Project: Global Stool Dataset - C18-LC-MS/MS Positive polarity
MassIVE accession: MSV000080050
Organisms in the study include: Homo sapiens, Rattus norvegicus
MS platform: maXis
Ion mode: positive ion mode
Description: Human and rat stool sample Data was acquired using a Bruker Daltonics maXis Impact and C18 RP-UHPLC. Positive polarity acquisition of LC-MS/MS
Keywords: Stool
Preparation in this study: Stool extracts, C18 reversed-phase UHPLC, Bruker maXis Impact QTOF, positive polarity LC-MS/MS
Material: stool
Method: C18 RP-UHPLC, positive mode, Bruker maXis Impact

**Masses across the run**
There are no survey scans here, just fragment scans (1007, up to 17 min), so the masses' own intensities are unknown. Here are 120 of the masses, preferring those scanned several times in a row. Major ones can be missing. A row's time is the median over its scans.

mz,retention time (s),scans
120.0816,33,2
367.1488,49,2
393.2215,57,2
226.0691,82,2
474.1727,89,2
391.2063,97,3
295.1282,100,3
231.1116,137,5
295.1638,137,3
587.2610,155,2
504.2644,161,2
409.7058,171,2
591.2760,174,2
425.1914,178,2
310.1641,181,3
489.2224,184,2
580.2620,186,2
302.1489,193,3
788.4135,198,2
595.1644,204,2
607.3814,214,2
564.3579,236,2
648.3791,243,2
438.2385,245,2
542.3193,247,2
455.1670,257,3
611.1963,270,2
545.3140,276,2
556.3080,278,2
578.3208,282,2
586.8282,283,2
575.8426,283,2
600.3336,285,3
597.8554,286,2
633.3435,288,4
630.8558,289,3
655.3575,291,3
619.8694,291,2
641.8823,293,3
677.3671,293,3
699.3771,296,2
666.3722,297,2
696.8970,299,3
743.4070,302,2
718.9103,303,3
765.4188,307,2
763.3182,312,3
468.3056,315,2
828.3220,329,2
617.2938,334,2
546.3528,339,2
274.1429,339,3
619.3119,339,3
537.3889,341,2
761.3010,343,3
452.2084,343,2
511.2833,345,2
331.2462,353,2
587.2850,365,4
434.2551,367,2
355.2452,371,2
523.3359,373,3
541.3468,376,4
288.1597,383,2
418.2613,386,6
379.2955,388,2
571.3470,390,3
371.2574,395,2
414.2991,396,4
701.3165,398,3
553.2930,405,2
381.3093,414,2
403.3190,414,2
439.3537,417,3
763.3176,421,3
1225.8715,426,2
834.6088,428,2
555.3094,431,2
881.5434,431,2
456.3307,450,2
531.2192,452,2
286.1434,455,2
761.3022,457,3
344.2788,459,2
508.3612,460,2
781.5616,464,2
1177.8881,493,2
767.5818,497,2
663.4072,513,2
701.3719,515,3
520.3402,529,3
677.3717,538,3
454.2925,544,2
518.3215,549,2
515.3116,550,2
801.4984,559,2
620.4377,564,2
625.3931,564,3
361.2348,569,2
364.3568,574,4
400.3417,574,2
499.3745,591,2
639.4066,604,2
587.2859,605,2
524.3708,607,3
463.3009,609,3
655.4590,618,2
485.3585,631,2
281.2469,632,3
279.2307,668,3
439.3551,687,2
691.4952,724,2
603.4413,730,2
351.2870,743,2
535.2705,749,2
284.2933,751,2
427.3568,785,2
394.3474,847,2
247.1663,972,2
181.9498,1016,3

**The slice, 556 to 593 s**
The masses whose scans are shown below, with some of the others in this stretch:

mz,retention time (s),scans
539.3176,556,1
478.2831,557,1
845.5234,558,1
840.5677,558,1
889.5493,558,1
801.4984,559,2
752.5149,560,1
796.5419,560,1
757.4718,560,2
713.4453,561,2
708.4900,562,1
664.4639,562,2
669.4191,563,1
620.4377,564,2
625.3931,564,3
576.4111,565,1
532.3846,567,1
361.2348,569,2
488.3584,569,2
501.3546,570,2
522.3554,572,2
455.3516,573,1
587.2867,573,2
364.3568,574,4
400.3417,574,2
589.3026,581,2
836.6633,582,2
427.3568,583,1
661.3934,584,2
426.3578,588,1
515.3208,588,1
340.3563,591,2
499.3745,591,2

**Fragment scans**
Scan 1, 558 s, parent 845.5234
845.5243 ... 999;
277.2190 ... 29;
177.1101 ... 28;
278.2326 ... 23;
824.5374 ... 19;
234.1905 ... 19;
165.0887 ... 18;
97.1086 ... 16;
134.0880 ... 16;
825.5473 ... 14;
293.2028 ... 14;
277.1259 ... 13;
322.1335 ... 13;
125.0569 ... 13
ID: Best ion formula, uncertain: C42H78NaO15+. Another ion of the same compound would help confirm this.

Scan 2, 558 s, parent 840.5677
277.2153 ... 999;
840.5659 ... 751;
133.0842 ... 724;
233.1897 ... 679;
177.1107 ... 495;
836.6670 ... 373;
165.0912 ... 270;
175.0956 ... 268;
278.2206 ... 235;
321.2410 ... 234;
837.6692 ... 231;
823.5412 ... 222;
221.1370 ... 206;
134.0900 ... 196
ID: Best ion formula, uncertain: C42H82NO15+.
Ranked candidates for C42H78O15 [M+NH4]+:
Triton X-100.14, CC(C)(C)CC(C)(C)c1ccc(OCCOCCOCCOCCOCCOCCOCCOCCOCCOCCOCCOCCOCCOCCO)cc1 0.08
CCCCCCCCc1ccc(OCCOCCOCCOCCOCCOCCOCCOCCOCCOCCOCCOCCOCCOCCO)cc1 0.03
other 0.89
Peak formulas, by exact mass:
165.0912: C10H13O2+
175.0956: C8H15O4+
177.1107: C8H17O4+
221.1370: C10H21O5+
233.1897: C16H25O+
277.2153: C18H29O2+
321.2410: C20H33O3+
823.5412: C42H79O15+ (NH3 lost)
840.5659: C42H82NO15+ (precursor)

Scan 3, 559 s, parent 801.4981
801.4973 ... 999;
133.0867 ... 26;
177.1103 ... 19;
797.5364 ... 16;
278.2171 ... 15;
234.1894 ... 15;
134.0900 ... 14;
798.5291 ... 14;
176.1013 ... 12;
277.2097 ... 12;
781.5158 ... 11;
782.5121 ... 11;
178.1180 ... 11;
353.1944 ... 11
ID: Best ion formula, uncertain: C40H74NaO14+. Another ion of the same compound would help confirm this.

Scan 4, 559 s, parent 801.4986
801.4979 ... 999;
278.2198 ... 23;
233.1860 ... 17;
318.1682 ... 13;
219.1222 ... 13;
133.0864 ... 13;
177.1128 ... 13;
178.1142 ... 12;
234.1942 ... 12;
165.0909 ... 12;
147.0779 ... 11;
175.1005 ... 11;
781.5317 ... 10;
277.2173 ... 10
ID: Best ion formula, uncertain: C40H74NaO14+. Another ion of the same compound would help confirm this.

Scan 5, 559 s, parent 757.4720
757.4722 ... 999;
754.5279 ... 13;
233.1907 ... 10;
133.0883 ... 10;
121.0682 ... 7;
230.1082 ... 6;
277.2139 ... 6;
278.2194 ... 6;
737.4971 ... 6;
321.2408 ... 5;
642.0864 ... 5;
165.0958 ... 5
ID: Composition C38H70NaO13+; not identified further. Another ion of the same compound would help confirm this.

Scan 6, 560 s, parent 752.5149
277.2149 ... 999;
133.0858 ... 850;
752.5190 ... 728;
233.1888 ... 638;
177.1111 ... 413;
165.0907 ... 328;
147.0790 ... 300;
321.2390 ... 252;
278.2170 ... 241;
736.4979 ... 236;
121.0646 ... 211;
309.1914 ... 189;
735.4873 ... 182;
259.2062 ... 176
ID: Mass differences fit NH3 to 735.4873. Small ions: 133.0858 C6H13O3+, 121.0646 C8H9O+.

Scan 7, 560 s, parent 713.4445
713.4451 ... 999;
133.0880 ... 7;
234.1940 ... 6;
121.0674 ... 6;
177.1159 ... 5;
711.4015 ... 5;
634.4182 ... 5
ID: Best ion formula, uncertain: C36H66NaO12+. Another ion of the same compound would help confirm this.

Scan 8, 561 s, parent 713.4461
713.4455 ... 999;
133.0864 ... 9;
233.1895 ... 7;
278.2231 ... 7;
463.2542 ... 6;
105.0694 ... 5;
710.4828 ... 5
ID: C36H66NaO12+; most likely C36H66O12 as [M+Na]+. No structure assigned. Another ion of the same compound would help confirm this.
Peak formulas, by exact mass:
105.0694: C8H9+
233.1895: C16H25O+
278.2231: C18H30O2+•
463.2542: C22H39O10+
713.4455: C36H66NaO12+ (precursor)

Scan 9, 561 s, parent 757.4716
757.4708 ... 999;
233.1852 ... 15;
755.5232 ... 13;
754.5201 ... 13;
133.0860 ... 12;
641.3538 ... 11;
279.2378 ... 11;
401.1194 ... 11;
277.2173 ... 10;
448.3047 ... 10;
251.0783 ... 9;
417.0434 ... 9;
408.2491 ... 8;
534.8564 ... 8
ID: Composition C38H70NaO13+; not identified further. Another ion of the same compound would help confirm this.

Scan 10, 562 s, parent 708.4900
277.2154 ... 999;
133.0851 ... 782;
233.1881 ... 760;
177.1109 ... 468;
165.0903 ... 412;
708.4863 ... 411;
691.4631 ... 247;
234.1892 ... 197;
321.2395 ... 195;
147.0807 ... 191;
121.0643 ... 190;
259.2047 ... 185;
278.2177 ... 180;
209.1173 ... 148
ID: Appears at about the same time as scan 8, and together they fit one molecule, C36H66O12, as [M+Na]+ there and [M+NH4]+ here. That would make the ion C36H70NO12+.
Ranked candidates for C36H66O12 [M+NH4]+:
Octoxynol-11, CC(C)(C)CC(C)(C)c1ccc(OCCOCCOCCOCCOCCOCCOCCOCCOCCOCCOCCO)cc1 0.44
CCCCCCCCc1ccc(OCCOCCOCCOCCOCCOCCOCCOCCOCCOCCOCCO)cc1 0.20
other 0.36
Peak formulas, by exact mass:
121.0643: C8H9O+
133.0851: C6H13O3+
147.0807: C10H11O+
165.0903: C10H13O2+
177.1109: C8H17O4+
209.1173: C12H17O3+
233.1881: C16H25O+
259.2047: C18H27O+
277.2154: C18H29O2+
321.2395: C20H33O3+
691.4631: C36H67O12+ (NH3 lost)
708.4863: C36H70NO12+ (precursor)

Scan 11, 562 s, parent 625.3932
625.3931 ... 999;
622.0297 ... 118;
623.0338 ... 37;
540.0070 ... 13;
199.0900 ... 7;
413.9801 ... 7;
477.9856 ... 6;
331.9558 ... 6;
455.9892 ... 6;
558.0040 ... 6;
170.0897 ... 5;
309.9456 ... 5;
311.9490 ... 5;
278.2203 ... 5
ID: Composition C32H58NaO10+; not identified further. Another ion of the same compound would help confirm this.

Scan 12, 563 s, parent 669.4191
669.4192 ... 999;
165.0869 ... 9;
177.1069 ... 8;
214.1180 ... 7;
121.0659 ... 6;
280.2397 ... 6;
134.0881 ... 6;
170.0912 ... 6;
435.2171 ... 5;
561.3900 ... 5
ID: C34H62NaO11+; most likely C34H62O11 as [M+Na]+. No structure assigned. Another ion of the same compound would help confirm this.
Peak formulas, by exact mass:
165.0869: C8H14NaO2+
435.2171: C18H36NaO10+
669.4192: C34H62NaO11+ (precursor)

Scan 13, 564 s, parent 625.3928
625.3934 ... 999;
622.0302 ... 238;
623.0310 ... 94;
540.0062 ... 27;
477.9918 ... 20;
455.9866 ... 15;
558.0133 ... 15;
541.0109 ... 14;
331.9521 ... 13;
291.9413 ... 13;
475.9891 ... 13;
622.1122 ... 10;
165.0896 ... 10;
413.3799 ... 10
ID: Composition C32H58NaO10+; not identified further. Another ion of the same compound would help confirm this.

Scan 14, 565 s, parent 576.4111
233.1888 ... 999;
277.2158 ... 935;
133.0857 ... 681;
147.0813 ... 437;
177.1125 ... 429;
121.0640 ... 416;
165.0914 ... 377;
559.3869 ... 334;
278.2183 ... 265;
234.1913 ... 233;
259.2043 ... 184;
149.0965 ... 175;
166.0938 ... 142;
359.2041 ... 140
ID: Tentatively Anapoe-X-114, CC(C)(C)CC(C)(C)c1ccc(OCCOCCOCCOCCOCCOCCOCCOCCO)cc1 (C30H54O9, [M+NH4]+).
Ranked candidates for C30H54O9 [M+NH4]+:
Anapoe-X-114, CC(C)(C)CC(C)(C)c1ccc(OCCOCCOCCOCCOCCOCCOCCOCCO)cc1 0.58
other 0.42
Peak formulas, by exact mass:
121.0640: C8H9O+
133.0857: C6H13O3+
149.0965: C10H13O+
233.1888: C16H25O+
259.2043: C18H27O+
277.2158: C18H29O2+
359.2041: C18H31O7+

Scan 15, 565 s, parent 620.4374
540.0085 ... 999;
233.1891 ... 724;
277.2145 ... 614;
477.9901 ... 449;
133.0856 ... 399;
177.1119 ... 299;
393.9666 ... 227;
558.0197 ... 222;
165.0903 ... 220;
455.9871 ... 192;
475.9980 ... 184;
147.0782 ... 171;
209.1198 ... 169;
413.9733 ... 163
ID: C32H62NO10+; most likely C32H58O10 as [M+NH4]+. No structure assigned.

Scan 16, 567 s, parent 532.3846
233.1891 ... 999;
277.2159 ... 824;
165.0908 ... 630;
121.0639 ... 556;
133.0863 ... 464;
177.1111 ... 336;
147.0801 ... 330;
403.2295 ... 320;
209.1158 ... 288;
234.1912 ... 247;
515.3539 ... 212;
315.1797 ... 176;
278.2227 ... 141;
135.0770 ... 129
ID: Likely CC(C)(C)CC(C)(C)c1ccc(OCCOCCOCCOCCOCCOCCOCCO)cc1 (C28H50O8, [M+NH4]+). Likely class: Benzene and substituted derivatives.
Ranked candidates for C28H50O8 [M+NH4]+:
CC(C)(C)CC(C)(C)c1ccc(OCCOCCOCCOCCOCCOCCOCCO)cc1 0.73
other 0.27
Peak formulas, by exact mass:
121.0639: C8H9O+
147.0801: C10H11O+
165.0908: C10H13O2+
209.1158: C12H17O3+
233.1891: C16H25O+ (*CCOc1ccc(C(C)(C)CC(C)(C)C)cc1)
277.2159: C18H29O2+ (*CCOCCOc1ccc(C(C)(C)CC(C)(C)C)cc1)
278.2227: C18H30O2+•
315.1797: C16H27O6+
403.2295: C20H35O8+ (*c1ccc(OCCOCCOCCOCCOCCOCCOCCO)cc1)
515.3539: C28H51O8+ (NH3 lost)

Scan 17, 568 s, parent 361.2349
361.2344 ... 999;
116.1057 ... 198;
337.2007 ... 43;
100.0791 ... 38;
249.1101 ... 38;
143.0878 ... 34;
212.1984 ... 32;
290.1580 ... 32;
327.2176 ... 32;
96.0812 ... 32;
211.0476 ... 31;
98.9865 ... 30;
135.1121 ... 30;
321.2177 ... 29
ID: Small ions: 135.1121 C5H15N2O2+, 96.0812 C6H10N+.

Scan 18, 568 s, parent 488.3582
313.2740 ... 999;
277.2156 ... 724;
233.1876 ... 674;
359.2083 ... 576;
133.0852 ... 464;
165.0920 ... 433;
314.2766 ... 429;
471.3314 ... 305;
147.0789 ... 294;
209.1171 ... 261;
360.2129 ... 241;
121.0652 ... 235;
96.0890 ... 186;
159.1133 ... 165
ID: Best ion formula, uncertain: C26H50NO7+. This scan alone may not settle the call.

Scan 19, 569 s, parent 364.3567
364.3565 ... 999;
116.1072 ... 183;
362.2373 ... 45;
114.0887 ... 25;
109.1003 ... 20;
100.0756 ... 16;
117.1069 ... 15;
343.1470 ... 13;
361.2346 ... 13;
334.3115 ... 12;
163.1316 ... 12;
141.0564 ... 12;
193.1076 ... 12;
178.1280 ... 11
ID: Best ion formula, uncertain: C24H46NO+.
Peak formulas, by exact mass:
100.0756: C5H10NO+
109.1003: C8H13+
116.1072: C6H14NO+
364.3565: C24H46NO+ (precursor)

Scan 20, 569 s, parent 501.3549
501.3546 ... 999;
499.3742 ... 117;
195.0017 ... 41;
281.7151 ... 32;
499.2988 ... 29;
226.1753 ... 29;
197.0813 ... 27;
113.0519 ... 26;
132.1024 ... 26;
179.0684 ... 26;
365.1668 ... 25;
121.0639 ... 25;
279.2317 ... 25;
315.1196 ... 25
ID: Small ions: 132.1024 C6H14NO2+.

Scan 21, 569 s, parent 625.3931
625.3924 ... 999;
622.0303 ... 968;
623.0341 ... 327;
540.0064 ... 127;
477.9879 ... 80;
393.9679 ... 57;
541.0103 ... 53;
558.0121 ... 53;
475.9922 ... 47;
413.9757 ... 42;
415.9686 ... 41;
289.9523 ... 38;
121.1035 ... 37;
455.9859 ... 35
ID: Appears at about the same time as scan 15, and together they fit one molecule, C32H58O10, as [M+NH4]+ there and [M+Na]+ here. So this ion is probably C32H58NaO10+.

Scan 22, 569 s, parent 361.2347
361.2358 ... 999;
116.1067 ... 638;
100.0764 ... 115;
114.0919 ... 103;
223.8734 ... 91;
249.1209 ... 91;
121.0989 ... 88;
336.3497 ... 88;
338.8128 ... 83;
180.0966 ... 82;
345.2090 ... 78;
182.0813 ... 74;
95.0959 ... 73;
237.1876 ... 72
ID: Small ions: 116.1067 C6H14NO+.

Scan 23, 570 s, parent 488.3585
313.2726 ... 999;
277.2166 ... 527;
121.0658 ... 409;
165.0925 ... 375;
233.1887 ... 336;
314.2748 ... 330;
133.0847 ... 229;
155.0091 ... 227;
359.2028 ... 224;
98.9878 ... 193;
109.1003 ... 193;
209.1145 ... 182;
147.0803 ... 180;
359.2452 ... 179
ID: Best ion formula, uncertain: C26H50NO7+. This scan alone may not settle the call.

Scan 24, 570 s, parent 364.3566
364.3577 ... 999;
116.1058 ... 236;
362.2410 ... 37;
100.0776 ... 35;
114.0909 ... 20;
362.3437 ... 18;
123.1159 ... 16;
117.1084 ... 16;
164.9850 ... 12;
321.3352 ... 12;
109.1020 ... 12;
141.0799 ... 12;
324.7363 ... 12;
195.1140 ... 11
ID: Best ion formula, uncertain: C24H46NO+.
Ranked candidates for C24H45NO [M+H]+:
4-methyl-N-[(9Z,12Z)-octadeca-9,12-dienyl]pentanamide, CCCCCC=CCC=CCCCCCCCCNC(=O)CCC(C)C 0.19
other 0.81
Peak formulas, by exact mass:
114.0909: C6H12NO+
116.1058: C6H14NO+
123.1159: C9H15+
364.3577: C24H46NO+ (precursor)

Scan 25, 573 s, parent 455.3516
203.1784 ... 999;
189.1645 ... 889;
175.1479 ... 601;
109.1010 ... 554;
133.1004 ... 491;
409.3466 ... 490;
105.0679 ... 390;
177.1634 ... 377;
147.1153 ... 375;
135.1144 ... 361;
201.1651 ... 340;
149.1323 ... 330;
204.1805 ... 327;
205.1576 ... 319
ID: Composition C30H47O3+; not identified further.

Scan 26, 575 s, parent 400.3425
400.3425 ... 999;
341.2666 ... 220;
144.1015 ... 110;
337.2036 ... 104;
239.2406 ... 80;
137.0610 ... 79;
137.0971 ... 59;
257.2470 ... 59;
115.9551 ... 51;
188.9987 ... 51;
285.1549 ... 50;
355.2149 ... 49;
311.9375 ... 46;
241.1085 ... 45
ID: Composition C23H46NO4+; not identified further.

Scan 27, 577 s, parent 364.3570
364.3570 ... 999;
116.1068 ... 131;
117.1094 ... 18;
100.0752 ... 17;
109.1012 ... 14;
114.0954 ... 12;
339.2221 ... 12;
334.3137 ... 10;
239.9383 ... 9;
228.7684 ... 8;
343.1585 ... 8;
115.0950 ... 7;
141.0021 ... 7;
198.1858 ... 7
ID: Best ion formula, uncertain: C24H46NO+.
Peak formulas, by exact mass:
100.0752: C5H10NO+
109.1012: C8H13+
116.1068: C6H14NO+
364.3570: C24H46NO+ (precursor)

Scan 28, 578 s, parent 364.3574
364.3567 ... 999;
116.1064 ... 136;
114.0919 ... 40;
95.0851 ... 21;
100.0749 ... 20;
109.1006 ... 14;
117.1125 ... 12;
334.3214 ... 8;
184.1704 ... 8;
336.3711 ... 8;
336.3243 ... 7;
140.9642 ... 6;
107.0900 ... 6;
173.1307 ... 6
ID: Best ion formula, uncertain: C24H46NO+.
Peak formulas, by exact mass:
95.0851: C7H11+
100.0749: C5H10NO+
109.1006: C8H13+
114.0919: C6H12NO+
116.1064: C6H14NO+
173.1307: C13H17+
336.3243: C22H42NO+ (C2H4 lost)
364.3567: C24H46NO+ (precursor)

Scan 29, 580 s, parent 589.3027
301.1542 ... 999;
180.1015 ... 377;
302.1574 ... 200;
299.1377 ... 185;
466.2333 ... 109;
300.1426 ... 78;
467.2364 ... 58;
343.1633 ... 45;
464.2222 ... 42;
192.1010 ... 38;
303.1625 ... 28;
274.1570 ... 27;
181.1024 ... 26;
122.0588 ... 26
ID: C33H41N4O6+; most likely C33H40N4O6 as [M+H]+. No structure assigned. Likely class: Tetrapyrroles and derivatives.
Peak formulas, by exact mass:
180.1015: C10H14NO2+
299.1377: C17H19N2O3+
301.1542: C17H21N2O3+
343.1633: C19H23N2O4+
464.2222: C31H30NO3+

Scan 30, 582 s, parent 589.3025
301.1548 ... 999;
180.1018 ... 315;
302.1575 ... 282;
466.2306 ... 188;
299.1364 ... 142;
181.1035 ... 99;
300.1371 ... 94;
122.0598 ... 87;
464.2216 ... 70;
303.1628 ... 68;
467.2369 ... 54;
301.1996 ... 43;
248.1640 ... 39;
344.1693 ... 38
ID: C33H41N4O6+; most likely C33H40N4O6 as [M+H]+. No structure assigned.
Peak formulas, by exact mass:
122.0598: C7H8NO+
180.1018: C10H14NO2+
299.1364: C17H19N2O3+
300.1371: C21H18NO+
301.1548: C17H21N2O3+
464.2216: C31H30NO3+
466.2306: C26H32N3O5+ (C7H9NO lost)

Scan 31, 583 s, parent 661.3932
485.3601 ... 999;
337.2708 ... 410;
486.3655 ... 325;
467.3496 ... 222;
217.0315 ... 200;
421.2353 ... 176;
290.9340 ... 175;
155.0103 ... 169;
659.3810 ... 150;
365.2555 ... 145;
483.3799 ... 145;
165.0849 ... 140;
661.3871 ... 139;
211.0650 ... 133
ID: Best ion formula, uncertain: C35H58NaO10+. This scan alone may not settle the call.

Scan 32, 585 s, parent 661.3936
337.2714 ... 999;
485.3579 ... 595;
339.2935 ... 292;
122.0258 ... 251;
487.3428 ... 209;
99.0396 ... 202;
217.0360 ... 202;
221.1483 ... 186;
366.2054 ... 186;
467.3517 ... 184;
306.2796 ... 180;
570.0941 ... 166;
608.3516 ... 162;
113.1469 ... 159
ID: Best ion formula, uncertain: C35H58NaO10+. This scan alone may not settle the call.

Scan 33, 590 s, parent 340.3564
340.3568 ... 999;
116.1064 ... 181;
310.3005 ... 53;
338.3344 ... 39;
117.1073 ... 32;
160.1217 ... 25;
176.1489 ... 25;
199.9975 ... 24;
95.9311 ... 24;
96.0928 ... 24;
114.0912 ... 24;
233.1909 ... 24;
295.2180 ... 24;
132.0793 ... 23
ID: Best ion formula, uncertain: C22H46NO+.

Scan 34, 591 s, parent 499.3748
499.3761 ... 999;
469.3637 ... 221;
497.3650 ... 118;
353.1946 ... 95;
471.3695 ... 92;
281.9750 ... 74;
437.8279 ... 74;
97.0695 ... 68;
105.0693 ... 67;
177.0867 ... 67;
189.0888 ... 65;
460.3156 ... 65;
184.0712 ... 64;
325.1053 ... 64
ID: Mass differences fit CH2O to 469.3637. Small ions: 105.0693 C8H9+.

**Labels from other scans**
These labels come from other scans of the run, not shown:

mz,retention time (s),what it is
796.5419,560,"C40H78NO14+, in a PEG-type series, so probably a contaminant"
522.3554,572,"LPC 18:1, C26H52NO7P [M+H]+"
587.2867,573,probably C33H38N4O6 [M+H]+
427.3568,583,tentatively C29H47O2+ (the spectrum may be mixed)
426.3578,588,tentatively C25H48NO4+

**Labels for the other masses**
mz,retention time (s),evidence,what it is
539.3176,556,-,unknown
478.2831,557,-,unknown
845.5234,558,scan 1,"tentatively C42H78NaO15+, in a PEG-type series, so probably a contaminant"
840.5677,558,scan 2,"tentatively C42H82NO15+, in a PEG-type series, so probably a contaminant"
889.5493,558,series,"likely a PEG-type polymer or detergent, in a series with steps of C2H4O"
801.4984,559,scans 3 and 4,"tentatively C40H74NaO14+, in a PEG-type series, so probably a contaminant"
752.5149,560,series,"likely a PEG-type polymer or detergent, in a series with steps of C2H4O"
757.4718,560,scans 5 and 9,"probably C38H70NaO13+, in a PEG-type series, so probably a contaminant"
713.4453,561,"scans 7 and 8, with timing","probably [M+Na]+ of the molecule that gives 708.4900 (C36H66O12), in a PEG-type series, so probably a contaminant"
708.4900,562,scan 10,"probably C36H66O12 [M+NH4]+, in a PEG-type series, so probably a contaminant"
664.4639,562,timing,"probably [M+NH4]+ of the molecule that gives 669.4191 (C34H62O11), in a PEG-type series, so probably a contaminant"
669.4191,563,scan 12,"probably C34H62O11 [M+Na]+, in a PEG-type series, so probably a contaminant"
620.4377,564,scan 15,"probably C32H58O10 [M+NH4]+, in a PEG-type series, so probably a contaminant"
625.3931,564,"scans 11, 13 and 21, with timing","probably [M+Na]+ of the molecule that gives 620.4377 (C32H58O10), in a PEG-type series, so probably a contaminant"
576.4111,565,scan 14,"tentatively Anapoe-X-114, C30H54O9 [M+NH4]+, usually a lab contaminant"
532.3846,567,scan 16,"likely CC(C)(C)CC(C)(C)c1ccc(OCCOCCOCCOCCOCCOCCOCCO)cc1, C28H50O8 [M+NH4]+, usually a lab contaminant"
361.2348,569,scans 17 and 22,unknown
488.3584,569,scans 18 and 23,"tentatively C26H50NO7+, in a PEG-type series, so probably a contaminant"
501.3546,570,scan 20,unknown
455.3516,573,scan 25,probably C30H47O3+
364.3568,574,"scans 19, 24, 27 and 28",tentatively C24H46NO+
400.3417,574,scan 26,probably C23H46NO4+
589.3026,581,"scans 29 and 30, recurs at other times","probably C33H40N4O6 [M+H]+ (perhaps background, or a peak's tail)"
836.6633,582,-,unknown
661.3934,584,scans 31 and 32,tentatively C35H58NaO10+
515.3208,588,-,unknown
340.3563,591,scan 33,tentatively C22H46NO+
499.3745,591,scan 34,unknown

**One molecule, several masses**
- At 562 s, 2 masses probably come from one molecule, C36H66O12, in a PEG-type series, so probably a contaminant: 708.4900 [M+NH4]+ and 713.4453 [M+Na]+.
- At 563 s, 2 masses probably come from one molecule, C34H62O11, in a PEG-type series, so probably a contaminant: 669.4191 [M+Na]+ and 664.4639 [M+NH4]+.
- At 564 s, 2 masses probably come from one molecule, C32H58O10, in a PEG-type series, so probably a contaminant: 620.4377 [M+NH4]+ and 625.3931 [M+Na]+.